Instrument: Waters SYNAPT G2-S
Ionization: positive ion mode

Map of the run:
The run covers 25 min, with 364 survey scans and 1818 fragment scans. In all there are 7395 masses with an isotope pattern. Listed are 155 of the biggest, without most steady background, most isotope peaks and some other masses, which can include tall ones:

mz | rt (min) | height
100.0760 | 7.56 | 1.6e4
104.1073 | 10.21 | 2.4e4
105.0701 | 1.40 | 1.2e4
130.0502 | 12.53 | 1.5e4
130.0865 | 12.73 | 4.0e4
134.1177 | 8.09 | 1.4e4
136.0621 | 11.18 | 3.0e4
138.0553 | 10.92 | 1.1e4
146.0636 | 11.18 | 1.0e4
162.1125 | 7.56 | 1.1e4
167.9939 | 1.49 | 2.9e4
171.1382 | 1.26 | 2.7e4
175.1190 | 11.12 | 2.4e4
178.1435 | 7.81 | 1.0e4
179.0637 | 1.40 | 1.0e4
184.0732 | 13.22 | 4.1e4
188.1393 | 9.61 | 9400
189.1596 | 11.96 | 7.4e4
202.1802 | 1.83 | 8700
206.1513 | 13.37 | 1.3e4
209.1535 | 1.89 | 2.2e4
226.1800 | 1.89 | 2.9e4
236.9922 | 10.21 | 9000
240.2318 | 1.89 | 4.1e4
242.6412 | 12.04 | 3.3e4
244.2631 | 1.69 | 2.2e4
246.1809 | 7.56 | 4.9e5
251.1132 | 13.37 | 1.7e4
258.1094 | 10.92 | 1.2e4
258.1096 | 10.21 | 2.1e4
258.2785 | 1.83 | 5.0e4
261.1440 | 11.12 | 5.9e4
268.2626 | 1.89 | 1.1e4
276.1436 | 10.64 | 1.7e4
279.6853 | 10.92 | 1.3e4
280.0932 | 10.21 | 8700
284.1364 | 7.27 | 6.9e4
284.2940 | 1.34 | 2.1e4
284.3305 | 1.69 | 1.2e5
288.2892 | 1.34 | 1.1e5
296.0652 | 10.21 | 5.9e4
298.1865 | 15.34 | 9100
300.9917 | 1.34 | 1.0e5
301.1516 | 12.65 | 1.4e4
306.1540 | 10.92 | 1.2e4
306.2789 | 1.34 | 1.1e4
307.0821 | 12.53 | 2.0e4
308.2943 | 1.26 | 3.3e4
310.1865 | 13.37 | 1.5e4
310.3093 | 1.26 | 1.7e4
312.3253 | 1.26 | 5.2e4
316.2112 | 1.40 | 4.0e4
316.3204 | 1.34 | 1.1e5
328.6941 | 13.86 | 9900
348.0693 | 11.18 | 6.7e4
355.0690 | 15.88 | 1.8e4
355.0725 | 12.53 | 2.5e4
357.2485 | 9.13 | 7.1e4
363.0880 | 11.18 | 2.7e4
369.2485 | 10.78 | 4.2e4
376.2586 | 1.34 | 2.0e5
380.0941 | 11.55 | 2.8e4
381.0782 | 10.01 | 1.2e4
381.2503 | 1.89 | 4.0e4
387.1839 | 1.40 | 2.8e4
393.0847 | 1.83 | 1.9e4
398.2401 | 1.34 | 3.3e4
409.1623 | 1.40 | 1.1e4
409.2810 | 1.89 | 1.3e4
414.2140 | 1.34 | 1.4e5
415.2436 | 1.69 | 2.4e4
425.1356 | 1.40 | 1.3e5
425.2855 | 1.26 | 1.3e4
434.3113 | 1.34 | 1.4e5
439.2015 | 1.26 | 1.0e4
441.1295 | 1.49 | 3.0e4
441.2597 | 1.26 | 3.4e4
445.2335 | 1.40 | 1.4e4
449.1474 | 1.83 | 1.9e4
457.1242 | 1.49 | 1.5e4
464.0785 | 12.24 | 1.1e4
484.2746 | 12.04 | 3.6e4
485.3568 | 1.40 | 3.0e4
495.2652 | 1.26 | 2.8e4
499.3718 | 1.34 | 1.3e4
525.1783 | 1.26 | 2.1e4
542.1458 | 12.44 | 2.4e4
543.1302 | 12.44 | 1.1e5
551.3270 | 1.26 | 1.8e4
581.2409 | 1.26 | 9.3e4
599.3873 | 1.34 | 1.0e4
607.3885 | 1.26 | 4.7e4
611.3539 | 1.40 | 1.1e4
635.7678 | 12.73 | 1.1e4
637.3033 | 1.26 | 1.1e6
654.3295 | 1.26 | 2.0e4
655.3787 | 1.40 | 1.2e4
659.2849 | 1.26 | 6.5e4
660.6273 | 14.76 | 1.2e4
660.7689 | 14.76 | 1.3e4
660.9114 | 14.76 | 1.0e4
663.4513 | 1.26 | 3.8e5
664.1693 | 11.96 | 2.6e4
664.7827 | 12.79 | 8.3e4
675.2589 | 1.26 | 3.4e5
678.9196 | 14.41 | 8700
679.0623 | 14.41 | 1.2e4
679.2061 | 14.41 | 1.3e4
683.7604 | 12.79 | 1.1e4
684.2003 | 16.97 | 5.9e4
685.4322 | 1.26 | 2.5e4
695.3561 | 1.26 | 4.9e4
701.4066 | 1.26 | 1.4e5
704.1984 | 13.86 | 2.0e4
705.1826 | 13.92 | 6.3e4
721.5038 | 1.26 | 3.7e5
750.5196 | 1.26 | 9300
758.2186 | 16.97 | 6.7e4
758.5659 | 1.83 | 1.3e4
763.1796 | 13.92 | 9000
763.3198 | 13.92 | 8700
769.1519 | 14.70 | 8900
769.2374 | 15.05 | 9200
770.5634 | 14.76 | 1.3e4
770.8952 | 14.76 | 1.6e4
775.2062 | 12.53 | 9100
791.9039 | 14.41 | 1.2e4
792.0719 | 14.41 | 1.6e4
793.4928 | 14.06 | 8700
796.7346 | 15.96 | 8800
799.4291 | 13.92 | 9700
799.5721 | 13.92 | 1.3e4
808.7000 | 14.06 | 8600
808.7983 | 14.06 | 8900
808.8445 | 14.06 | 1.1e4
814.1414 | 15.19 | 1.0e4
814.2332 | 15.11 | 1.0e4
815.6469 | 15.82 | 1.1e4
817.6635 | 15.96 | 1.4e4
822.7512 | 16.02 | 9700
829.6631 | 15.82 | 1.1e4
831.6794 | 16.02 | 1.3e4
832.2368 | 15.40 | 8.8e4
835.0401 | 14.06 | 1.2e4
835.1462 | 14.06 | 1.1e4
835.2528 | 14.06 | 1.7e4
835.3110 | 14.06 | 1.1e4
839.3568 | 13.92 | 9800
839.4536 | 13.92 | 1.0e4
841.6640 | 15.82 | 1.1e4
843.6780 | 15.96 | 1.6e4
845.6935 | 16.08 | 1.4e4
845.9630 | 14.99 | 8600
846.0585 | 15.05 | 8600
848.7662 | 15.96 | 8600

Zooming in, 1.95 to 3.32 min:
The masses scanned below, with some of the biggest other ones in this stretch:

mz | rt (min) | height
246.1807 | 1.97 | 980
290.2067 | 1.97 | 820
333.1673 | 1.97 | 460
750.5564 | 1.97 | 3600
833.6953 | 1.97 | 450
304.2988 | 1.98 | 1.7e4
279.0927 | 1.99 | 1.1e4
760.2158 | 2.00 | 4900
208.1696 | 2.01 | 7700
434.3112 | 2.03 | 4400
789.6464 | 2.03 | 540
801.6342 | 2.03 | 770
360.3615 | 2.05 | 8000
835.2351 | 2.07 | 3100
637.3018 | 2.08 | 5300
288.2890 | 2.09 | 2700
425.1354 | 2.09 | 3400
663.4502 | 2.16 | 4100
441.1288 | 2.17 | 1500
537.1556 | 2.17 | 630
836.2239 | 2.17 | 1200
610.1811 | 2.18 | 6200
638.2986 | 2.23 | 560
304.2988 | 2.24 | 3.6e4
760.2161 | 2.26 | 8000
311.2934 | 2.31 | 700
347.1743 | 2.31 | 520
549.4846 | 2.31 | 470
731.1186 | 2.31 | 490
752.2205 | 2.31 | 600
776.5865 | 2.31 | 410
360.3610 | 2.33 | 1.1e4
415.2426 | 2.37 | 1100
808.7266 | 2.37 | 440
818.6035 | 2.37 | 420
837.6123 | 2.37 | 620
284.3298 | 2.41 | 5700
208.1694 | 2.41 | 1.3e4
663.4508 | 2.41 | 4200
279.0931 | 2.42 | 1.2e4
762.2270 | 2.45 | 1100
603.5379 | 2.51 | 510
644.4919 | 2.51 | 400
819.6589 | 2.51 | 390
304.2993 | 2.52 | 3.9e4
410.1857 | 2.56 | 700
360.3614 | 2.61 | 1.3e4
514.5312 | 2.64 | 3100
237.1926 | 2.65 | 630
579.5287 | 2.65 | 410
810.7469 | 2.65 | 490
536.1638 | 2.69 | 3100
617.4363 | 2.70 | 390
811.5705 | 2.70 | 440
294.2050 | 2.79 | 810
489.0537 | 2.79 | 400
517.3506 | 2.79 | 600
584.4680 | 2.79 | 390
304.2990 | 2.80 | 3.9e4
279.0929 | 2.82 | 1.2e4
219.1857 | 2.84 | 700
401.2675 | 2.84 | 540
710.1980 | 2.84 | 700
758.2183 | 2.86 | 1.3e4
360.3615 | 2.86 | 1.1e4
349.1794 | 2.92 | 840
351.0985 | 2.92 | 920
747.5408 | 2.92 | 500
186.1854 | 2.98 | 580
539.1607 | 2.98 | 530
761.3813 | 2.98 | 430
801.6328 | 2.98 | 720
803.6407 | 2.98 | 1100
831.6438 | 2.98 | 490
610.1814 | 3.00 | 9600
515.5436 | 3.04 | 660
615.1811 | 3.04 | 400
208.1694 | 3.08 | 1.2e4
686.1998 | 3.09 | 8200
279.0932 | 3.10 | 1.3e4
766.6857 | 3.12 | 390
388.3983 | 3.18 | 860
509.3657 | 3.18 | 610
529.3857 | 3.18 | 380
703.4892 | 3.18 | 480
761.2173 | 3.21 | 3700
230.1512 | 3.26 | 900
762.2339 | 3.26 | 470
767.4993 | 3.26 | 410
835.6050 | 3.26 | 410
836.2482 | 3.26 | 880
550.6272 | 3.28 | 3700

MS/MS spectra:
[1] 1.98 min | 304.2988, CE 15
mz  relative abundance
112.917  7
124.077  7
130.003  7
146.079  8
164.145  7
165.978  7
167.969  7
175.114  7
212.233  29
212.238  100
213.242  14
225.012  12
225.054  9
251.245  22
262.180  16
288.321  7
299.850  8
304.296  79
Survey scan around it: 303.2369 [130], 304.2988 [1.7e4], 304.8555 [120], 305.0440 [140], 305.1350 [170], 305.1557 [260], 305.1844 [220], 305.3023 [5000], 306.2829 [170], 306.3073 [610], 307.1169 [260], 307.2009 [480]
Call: Tentatively Benzododecinium, CCCCCCCCCCCC[N+](C)(C)Cc1ccccc1 or a related isomer (C21H38N, [M]+). This scan alone may not settle the call.
Peak assignments: 212.238 C14H30N+

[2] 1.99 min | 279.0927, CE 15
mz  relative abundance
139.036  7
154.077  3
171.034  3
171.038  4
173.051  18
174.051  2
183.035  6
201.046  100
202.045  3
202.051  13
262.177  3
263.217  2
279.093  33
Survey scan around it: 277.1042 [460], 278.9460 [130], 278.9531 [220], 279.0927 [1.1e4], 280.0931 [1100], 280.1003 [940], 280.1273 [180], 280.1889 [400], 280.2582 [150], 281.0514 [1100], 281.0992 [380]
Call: Tentatively Triphenylphosphine oxide, O=P(c1ccccc1)(c1ccccc1)c1ccccc1 (C18H15OP, [M+H]+). Class: Benzene and substituted derivatives. This scan alone may not settle the call.
Chance of each structure for C18H15OP [M+H]+: 0.58 Triphenylphosphine oxide, O=P(c1ccccc1)(c1ccccc1)c1ccccc1; 0.05 2-diphenylphosphanylphenol, Oc1ccccc1P(c1ccccc1)c1ccccc1; 0.04 4-diphenylphosphanylphenol, Oc1ccc(P(c2ccccc2)c2ccccc2)cc1; 0.33 not listed
Peak assignments: 201.046 C12H10OP+; 279.093 precursor

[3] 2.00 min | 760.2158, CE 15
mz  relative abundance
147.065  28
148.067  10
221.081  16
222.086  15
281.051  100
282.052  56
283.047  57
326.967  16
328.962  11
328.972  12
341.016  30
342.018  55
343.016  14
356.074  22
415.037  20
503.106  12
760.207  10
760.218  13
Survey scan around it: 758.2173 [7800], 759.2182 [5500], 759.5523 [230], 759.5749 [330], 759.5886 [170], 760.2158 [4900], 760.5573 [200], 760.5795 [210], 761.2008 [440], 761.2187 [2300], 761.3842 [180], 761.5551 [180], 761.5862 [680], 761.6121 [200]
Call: Reads as siloxane background ion.

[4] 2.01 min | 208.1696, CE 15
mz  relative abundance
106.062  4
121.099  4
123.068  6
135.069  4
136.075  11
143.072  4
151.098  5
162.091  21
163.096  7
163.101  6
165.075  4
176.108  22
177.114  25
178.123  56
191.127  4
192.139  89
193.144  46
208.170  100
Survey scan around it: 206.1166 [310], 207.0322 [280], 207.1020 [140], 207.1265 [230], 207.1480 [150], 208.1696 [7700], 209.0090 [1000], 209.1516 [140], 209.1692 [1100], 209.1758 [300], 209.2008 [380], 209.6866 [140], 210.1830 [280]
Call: Fragments with one fitting formula: 151.098 C7H11N4+, 136.075 C8H10NO+.

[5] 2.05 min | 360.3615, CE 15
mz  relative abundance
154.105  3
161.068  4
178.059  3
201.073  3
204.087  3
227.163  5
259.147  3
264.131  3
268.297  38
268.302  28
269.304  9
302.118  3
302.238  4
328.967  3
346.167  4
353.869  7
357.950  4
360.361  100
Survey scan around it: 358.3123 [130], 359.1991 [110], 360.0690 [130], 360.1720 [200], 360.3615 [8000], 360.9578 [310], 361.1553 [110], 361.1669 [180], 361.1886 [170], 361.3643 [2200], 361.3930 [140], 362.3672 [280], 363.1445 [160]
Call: Ion formula probably C25H46N+.

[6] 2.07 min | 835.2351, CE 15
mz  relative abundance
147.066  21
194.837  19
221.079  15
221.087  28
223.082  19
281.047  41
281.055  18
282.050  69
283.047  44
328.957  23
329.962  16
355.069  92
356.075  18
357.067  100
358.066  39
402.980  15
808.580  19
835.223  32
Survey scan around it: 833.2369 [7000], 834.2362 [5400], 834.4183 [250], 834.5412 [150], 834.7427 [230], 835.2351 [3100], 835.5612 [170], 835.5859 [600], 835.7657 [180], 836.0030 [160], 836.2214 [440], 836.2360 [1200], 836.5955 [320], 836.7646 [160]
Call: Reads as siloxane background ion. This scan alone may not settle the call. The spectrum may be mixed.

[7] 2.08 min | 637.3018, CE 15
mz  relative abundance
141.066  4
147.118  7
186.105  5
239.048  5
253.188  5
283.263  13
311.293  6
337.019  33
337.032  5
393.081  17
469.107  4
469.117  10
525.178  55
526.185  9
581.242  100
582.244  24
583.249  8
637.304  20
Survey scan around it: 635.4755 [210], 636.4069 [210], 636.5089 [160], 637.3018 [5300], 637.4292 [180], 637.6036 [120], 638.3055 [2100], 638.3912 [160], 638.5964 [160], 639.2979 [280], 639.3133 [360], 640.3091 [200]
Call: Ion formula probably C33H51O8P2+.

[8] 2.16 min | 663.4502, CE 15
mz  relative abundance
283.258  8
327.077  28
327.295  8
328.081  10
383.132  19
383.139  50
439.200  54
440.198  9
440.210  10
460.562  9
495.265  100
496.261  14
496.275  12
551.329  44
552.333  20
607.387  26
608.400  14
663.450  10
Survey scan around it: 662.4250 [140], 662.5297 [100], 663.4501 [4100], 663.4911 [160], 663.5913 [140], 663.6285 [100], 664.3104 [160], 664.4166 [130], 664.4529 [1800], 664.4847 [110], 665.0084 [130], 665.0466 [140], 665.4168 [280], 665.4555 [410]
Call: Tentatively Tris(2,4-di-tert-butylphenyl)phosphate, CC(C)(C)c1ccc(OP(=O)(Oc2ccc(C(C)(C)C)cc2C(C)(C)C)Oc2ccc(C(C)(C)C)cc2C(C)(C)C)c(C(C)(C)C)c1 or a related isomer (C42H63O4P, [M+H]+). Class: Organic phosphoric acids and derivatives.
Chance of each structure for C42H63O4P [M+H]+: 0.39 Tris(2,4-di-tert-butylphenyl)phosphate, CC(C)(C)c1ccc(OP(=O)(Oc2ccc(C(C)(C)C)cc2C(C)(C)C)Oc2ccc(C(C)(C)C)cc2C(C)(C)C)c(C(C)(C)C)c1; 0.61 not listed
Peak assignments: 327.077 C18H16O4P+; 383.139 C22H24O4P+; 495.265 C30H40O4P+; 551.329 C34H48O4P+; 608.400 C38H57O4P+•; 663.450 precursor

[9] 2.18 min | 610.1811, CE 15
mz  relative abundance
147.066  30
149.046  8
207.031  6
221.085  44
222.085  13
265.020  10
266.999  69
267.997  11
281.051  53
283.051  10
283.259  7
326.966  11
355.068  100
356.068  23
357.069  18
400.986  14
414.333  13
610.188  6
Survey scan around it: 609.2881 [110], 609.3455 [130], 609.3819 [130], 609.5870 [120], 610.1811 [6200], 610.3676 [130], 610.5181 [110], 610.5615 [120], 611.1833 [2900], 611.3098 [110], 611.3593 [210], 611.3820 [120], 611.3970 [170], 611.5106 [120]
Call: Fragments with one fitting formula: 149.046 C6H5N4O+, 147.066 C7H7N4+.

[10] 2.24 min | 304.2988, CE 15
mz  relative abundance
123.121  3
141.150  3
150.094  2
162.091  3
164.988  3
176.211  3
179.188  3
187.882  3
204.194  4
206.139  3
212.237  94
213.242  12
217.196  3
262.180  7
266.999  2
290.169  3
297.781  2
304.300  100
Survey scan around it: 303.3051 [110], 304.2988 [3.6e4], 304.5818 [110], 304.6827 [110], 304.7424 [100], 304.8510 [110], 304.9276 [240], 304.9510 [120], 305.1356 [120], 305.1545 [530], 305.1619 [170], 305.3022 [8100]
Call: Tentatively Benzododecinium, CCCCCCCCCCCC[N+](C)(C)Cc1ccccc1 or a related isomer (C21H38N, [M]+). Class: Benzene and substituted derivatives. This scan alone may not settle the call.
Peak assignments: 212.237 C14H30N+; 304.300 precursor

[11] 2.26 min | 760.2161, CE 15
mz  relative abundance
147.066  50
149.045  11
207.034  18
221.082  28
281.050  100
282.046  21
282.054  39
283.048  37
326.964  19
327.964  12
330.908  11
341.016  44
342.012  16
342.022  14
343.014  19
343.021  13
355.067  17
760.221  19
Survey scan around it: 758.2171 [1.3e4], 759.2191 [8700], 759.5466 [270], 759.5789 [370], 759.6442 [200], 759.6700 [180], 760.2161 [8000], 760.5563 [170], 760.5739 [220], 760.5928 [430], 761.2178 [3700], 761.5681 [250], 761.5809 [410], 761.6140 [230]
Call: Fragments with one fitting formula: 149.045 C5H9O5+, 147.066 C7H7N4+.

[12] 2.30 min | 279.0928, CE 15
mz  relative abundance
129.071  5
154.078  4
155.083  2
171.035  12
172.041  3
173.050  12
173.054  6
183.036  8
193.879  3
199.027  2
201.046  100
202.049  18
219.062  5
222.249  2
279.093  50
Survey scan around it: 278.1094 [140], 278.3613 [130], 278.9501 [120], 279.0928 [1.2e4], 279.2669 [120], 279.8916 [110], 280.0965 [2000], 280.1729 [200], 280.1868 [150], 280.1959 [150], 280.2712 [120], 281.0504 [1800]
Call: Tentatively Triphenylphosphine oxide, O=P(c1ccccc1)(c1ccccc1)c1ccccc1 (C18H15OP, [M+H]+). Class: Benzene and substituted derivatives. This scan alone may not settle the call.
Chance of each structure for C18H15OP [M+H]+: 0.70 Triphenylphosphine oxide, O=P(c1ccccc1)(c1ccccc1)c1ccccc1; 0.30 not listed
Peak assignments: 201.046 C12H10OP+; 279.093 precursor

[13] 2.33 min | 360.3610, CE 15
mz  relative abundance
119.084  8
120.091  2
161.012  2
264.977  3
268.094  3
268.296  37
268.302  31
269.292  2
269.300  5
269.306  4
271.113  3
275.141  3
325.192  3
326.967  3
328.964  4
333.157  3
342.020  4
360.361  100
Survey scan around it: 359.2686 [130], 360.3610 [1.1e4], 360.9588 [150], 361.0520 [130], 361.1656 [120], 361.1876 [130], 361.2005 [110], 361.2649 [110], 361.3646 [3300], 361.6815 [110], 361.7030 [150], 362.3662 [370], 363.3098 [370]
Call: Ion formula C25H46N+; adduct and structure open. This scan alone may not settle the call.

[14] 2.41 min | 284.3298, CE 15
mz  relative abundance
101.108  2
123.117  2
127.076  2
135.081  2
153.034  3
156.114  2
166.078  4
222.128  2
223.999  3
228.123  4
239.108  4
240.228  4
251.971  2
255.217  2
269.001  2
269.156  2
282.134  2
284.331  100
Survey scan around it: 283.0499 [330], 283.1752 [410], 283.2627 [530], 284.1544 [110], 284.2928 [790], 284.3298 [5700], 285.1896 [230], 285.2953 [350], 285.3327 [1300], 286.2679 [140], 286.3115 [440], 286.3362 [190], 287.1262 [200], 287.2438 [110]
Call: Not annotated.

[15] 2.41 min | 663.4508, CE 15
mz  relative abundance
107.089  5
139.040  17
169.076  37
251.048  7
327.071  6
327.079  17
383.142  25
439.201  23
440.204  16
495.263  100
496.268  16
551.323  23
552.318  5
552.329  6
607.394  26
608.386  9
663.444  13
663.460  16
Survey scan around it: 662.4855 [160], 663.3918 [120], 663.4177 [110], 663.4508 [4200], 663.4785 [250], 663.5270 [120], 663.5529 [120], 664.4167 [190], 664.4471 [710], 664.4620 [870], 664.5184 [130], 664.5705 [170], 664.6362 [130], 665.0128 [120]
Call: Ion formula C42H64O4P+; adduct and structure open. This scan alone may not settle the call.

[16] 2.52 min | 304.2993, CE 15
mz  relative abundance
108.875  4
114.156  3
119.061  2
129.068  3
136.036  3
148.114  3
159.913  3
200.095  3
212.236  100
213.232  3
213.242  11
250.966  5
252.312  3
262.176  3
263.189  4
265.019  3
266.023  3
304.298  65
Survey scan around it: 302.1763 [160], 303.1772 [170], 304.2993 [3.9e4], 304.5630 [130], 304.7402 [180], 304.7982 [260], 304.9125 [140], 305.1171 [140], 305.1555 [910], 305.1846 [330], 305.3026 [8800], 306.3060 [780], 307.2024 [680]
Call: [M]+ of C21H38N: Benzododecinium, CCCCCCCCCCCC[N+](C)(C)Cc1ccccc1, or an isomer much like it. Class: Benzene and substituted derivatives. This scan alone may not settle the call.
Peak assignments: 212.236 C14H30N+; 304.298 precursor

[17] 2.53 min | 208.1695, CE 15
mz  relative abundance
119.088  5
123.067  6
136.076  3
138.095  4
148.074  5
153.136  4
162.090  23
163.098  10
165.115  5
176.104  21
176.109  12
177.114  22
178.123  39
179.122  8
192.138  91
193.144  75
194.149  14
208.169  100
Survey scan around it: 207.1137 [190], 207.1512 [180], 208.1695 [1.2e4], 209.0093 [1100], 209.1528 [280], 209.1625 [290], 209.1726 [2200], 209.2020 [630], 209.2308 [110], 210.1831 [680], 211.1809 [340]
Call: Ion formula C13H22NO+; adduct and structure open. This scan alone may not settle the call.

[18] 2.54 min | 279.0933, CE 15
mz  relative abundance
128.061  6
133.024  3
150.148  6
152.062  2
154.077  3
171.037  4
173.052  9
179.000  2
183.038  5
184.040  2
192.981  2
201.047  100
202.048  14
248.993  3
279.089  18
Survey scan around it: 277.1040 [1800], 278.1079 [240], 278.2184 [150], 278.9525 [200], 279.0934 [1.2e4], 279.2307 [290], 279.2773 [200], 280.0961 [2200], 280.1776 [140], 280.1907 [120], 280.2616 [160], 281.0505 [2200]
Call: [M+H]+ of C18H15OP, probably Triphenylphosphine oxide, O=P(c1ccccc1)(c1ccccc1)c1ccccc1. Class: Benzene and substituted derivatives. This scan alone may not settle the call.
Chance of each structure for C18H15OP [M+H]+: 0.75 Triphenylphosphine oxide, O=P(c1ccccc1)(c1ccccc1)c1ccccc1; 0.25 not listed
Peak assignments: 201.047 C12H10OP+ (*P(=O)(c1ccccc1)c1ccccc1)

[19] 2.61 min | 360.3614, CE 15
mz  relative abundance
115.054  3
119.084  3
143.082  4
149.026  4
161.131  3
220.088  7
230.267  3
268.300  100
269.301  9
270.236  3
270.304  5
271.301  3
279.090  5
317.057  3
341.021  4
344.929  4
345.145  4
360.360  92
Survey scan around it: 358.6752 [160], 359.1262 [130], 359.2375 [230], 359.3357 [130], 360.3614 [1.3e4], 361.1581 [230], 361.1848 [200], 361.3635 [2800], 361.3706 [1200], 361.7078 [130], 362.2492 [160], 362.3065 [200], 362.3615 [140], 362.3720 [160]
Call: Tentatively Cetalkonium, CCCCCCCCCCCCCCCC[N+](C)(C)Cc1ccccc1 or a related isomer (C25H46N, [M]+). Class: Benzene and substituted derivatives.
Peak assignments: 268.300 C18H38N+; 360.360 precursor

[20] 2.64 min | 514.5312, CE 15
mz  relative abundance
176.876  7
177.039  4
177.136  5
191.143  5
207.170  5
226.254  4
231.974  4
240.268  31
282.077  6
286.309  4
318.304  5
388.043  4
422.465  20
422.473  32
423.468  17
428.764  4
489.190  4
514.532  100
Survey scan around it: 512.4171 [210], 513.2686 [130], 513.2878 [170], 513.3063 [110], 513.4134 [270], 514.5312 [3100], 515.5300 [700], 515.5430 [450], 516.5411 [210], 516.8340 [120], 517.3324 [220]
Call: Neutral losses: C3H9NO2 to 423.468.

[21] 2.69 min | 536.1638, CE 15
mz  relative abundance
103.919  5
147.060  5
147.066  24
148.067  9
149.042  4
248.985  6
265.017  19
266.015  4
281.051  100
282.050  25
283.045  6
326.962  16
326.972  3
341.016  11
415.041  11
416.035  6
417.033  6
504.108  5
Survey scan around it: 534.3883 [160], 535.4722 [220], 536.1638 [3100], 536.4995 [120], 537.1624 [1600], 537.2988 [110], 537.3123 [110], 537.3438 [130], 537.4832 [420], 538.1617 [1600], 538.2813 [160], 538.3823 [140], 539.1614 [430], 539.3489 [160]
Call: Reads as siloxane background ion. This scan alone may not settle the call.

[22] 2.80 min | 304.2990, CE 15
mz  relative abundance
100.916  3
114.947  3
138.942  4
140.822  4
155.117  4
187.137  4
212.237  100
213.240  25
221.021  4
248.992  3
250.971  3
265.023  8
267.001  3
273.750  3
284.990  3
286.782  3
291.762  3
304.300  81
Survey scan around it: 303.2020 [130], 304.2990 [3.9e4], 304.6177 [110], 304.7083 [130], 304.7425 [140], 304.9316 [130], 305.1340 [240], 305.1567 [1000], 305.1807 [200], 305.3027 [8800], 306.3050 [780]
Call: Tentatively Benzododecinium, CCCCCCCCCCCC[N+](C)(C)Cc1ccccc1 or a related isomer (C21H38N, [M]+). Class: Benzene and substituted derivatives.
Chance of each structure for C21H38N [M]+: 0.34 Benzododecinium, CCCCCCCCCCCC[N+](C)(C)Cc1ccccc1; 0.66 not listed
Peak assignments: 212.237 C14H30N+; 304.300 precursor

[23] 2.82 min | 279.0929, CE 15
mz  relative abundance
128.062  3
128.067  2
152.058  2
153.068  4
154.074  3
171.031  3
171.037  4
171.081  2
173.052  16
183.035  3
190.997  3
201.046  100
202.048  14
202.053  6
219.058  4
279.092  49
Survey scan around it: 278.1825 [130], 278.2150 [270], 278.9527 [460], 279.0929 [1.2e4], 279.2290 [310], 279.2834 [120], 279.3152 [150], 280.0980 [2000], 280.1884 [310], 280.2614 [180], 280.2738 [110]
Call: Tentatively Triphenylphosphine oxide, O=P(c1ccccc1)(c1ccccc1)c1ccccc1 (C18H15OP, [M+H]+). Class: Benzene and substituted derivatives. This scan alone may not settle the call.
Chance of each structure for C18H15OP [M+H]+: 0.54 Triphenylphosphine oxide, O=P(c1ccccc1)(c1ccccc1)c1ccccc1; 0.46 not listed
Peak assignments: 201.046 C12H10OP+; 279.092 precursor

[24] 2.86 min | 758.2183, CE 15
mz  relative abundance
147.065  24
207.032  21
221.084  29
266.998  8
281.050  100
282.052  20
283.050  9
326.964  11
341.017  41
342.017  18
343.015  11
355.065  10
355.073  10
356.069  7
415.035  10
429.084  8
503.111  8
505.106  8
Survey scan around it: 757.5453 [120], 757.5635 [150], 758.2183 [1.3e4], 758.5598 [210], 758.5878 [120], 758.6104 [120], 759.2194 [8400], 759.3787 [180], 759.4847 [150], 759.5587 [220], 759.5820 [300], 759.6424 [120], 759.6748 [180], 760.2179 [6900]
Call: Reads as siloxane background ion.

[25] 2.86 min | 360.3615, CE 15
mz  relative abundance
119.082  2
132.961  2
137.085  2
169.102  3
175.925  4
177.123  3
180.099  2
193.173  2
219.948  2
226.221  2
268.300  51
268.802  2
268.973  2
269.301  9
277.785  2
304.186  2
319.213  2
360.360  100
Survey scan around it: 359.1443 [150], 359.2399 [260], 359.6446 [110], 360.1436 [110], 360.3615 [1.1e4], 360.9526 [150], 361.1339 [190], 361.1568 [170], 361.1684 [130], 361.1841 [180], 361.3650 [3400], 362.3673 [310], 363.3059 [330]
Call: Tentatively Cetalkonium, CCCCCCCCCCCCCCCC[N+](C)(C)Cc1ccccc1 or a related isomer (C25H46N, [M]+). Class: Benzene and substituted derivatives.
Peak assignments: 268.300 C18H38N+; 360.360 precursor

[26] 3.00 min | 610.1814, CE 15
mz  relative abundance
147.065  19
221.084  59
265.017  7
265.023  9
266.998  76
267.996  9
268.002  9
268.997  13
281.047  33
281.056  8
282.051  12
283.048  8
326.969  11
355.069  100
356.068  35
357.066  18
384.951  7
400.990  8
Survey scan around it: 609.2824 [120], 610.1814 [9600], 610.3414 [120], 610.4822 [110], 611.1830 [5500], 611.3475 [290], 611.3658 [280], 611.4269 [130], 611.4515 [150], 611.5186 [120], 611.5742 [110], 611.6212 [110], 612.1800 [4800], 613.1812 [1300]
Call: Reads as siloxane background ion.

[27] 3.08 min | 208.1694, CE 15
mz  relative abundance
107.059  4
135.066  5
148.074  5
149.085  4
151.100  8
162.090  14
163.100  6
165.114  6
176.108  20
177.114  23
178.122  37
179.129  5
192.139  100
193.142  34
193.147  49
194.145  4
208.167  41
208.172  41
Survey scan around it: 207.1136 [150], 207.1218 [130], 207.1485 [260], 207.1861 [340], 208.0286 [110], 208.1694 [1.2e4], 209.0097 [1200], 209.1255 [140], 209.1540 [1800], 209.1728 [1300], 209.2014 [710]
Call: Ion formula probably C13H22NO+. This scan alone may not settle the call.

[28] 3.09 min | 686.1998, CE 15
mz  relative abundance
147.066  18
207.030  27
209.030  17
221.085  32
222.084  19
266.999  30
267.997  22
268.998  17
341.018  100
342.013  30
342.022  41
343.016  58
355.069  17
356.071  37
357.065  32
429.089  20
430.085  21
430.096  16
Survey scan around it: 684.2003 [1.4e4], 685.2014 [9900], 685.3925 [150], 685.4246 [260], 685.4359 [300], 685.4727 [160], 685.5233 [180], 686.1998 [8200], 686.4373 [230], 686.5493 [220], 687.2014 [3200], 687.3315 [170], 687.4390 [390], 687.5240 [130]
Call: Candidate ion formulas, none certain: C27H31F3N7O11+, score 0.18. Fragments with one fitting formula: 147.066 C7H7N4+.

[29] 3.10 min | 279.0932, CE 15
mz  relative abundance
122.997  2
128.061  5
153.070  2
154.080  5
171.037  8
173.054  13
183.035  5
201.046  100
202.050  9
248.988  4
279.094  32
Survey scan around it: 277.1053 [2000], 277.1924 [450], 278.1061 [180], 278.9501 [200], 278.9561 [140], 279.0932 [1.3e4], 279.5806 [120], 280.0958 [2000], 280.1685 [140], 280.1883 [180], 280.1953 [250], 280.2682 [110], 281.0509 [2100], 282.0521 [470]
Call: Tentatively Triphenylphosphine oxide, O=P(c1ccccc1)(c1ccccc1)c1ccccc1 (C18H15OP, [M+H]+). Class: Benzene and substituted derivatives. This scan alone may not settle the call.
Chance of each structure for C18H15OP [M+H]+: 0.70 Triphenylphosphine oxide, O=P(c1ccccc1)(c1ccccc1)c1ccccc1; 0.30 not listed
Peak assignments: 201.046 C12H10OP+; 279.094 precursor

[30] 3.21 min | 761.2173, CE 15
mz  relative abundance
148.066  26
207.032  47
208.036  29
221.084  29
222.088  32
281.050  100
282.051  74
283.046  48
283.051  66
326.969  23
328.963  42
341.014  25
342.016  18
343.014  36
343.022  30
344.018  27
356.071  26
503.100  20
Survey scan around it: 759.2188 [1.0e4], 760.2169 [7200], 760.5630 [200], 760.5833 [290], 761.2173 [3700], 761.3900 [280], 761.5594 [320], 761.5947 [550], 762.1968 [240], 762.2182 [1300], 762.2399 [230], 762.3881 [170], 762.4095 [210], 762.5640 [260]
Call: Reads as siloxane background ion. This scan alone may not settle the call. The spectrum may be mixed.

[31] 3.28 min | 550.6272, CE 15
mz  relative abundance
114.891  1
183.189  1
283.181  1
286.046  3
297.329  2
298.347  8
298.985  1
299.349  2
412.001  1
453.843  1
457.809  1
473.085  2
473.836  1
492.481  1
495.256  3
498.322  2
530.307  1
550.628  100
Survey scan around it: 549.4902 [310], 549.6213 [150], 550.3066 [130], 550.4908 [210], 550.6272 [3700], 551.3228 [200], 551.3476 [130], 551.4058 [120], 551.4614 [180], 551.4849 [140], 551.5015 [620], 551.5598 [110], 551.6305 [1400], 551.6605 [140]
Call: Ion formula probably C38H80N+.

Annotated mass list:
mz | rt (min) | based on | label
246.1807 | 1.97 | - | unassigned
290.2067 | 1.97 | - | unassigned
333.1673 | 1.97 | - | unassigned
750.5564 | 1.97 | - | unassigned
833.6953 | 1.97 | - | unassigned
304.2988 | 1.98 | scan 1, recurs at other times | tentatively Benzododecinium or an isomer, C21H38N [M]+, usually a lab contaminant (perhaps background, or a peak's tail)
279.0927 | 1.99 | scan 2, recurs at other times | tentatively Triphenylphosphine oxide, C18H15OP [M+H]+, usually a lab contaminant (perhaps background, or a peak's tail)
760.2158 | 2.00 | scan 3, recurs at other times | probably a siloxane background ion (perhaps background, or a peak's tail)
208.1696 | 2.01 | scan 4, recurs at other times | unassigned (perhaps background, or a peak's tail)
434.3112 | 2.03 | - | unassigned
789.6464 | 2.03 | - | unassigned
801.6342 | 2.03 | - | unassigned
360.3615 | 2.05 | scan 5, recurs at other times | tentatively C25H46N+ (perhaps background, or a peak's tail)
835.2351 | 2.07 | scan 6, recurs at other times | probably a siloxane background ion (perhaps background, or a peak's tail)
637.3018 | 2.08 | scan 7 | tentatively C33H51O8P2+
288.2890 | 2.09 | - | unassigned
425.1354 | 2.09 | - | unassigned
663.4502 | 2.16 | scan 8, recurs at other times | tentatively Tris(2,4-di-tert-butylphenyl)phosphate or an isomer, C42H63O4P [M+H]+, usually a lab contaminant (perhaps background, or a peak's tail)
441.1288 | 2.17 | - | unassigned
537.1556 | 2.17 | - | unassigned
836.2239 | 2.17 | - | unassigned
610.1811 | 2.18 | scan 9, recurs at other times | unassigned (perhaps background, or a peak's tail)
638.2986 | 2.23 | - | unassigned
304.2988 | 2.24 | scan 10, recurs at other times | tentatively Benzododecinium or an isomer, C21H38N [M]+, usually a lab contaminant (perhaps background, or a peak's tail)
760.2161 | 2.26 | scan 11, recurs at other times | unassigned (perhaps background, or a peak's tail)
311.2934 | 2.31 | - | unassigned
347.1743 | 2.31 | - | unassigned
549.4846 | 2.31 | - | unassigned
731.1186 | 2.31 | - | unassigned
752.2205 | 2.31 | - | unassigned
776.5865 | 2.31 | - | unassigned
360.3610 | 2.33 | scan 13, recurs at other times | probably C25H46N+ (perhaps background, or a peak's tail)
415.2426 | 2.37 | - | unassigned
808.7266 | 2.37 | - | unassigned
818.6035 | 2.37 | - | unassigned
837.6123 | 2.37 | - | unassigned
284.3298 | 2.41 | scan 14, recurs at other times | unassigned (perhaps background, or a peak's tail)
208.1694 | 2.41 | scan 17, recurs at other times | probably C13H22NO+ (perhaps background, or a peak's tail)
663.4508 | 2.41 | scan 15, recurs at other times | probably C42H64O4P+ (perhaps background, or a peak's tail)
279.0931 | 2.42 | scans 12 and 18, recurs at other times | likely Triphenylphosphine oxide, C18H15OP [M+H]+, usually a lab contaminant (perhaps background, or a peak's tail)
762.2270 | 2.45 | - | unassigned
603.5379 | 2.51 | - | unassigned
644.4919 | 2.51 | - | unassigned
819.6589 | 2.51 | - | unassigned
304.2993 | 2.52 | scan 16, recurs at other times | likely Benzododecinium or an isomer, C21H38N [M]+, usually a lab contaminant (perhaps background, or a peak's tail)
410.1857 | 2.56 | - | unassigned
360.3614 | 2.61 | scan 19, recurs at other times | tentatively Cetalkonium or an isomer, C25H46N [M]+, usually a lab contaminant (perhaps background, or a peak's tail)
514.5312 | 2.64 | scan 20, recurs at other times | unassigned (perhaps background, or a peak's tail)
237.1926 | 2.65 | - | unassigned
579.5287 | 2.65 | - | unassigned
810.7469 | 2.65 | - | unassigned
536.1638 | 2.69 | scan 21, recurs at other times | probably a siloxane background ion (perhaps background, or a peak's tail)
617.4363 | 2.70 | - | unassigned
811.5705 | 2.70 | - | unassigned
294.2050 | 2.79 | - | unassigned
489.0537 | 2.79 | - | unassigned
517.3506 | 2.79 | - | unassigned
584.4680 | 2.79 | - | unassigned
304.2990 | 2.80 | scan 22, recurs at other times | tentatively Benzododecinium or an isomer, C21H38N [M]+, usually a lab contaminant (perhaps background, or a peak's tail)
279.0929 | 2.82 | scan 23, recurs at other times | tentatively Triphenylphosphine oxide, C18H15OP [M+H]+, usually a lab contaminant (perhaps background, or a peak's tail)
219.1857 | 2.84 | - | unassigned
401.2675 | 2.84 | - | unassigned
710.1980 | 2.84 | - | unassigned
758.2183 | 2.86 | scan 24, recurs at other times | probably a siloxane background ion (perhaps background, or a peak's tail)
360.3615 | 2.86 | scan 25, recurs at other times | tentatively Cetalkonium or an isomer, C25H46N [M]+, usually a lab contaminant (perhaps background, or a peak's tail)
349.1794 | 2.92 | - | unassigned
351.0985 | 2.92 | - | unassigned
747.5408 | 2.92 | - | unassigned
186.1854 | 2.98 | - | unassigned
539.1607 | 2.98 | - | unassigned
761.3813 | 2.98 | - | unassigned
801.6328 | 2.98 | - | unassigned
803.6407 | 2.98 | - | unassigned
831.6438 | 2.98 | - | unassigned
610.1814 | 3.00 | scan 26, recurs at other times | probably a siloxane background ion (perhaps background, or a peak's tail)
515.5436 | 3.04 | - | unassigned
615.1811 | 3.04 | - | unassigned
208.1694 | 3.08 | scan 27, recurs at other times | tentatively C13H22NO+ (perhaps background, or a peak's tail)
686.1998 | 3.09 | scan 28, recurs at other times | unassigned (perhaps background, or a peak's tail)
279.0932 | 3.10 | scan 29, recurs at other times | tentatively Triphenylphosphine oxide, C18H15OP [M+H]+, usually a lab contaminant (perhaps background, or a peak's tail)
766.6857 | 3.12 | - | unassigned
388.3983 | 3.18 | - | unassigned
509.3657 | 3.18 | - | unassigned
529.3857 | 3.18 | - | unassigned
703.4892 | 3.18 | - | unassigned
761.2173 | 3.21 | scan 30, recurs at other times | probably a siloxane background ion (perhaps background, or a peak's tail)
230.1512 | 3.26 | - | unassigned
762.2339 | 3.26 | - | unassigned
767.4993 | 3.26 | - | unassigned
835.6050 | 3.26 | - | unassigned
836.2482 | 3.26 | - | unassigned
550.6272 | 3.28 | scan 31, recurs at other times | tentatively C38H80N+ (perhaps background, or a peak's tail)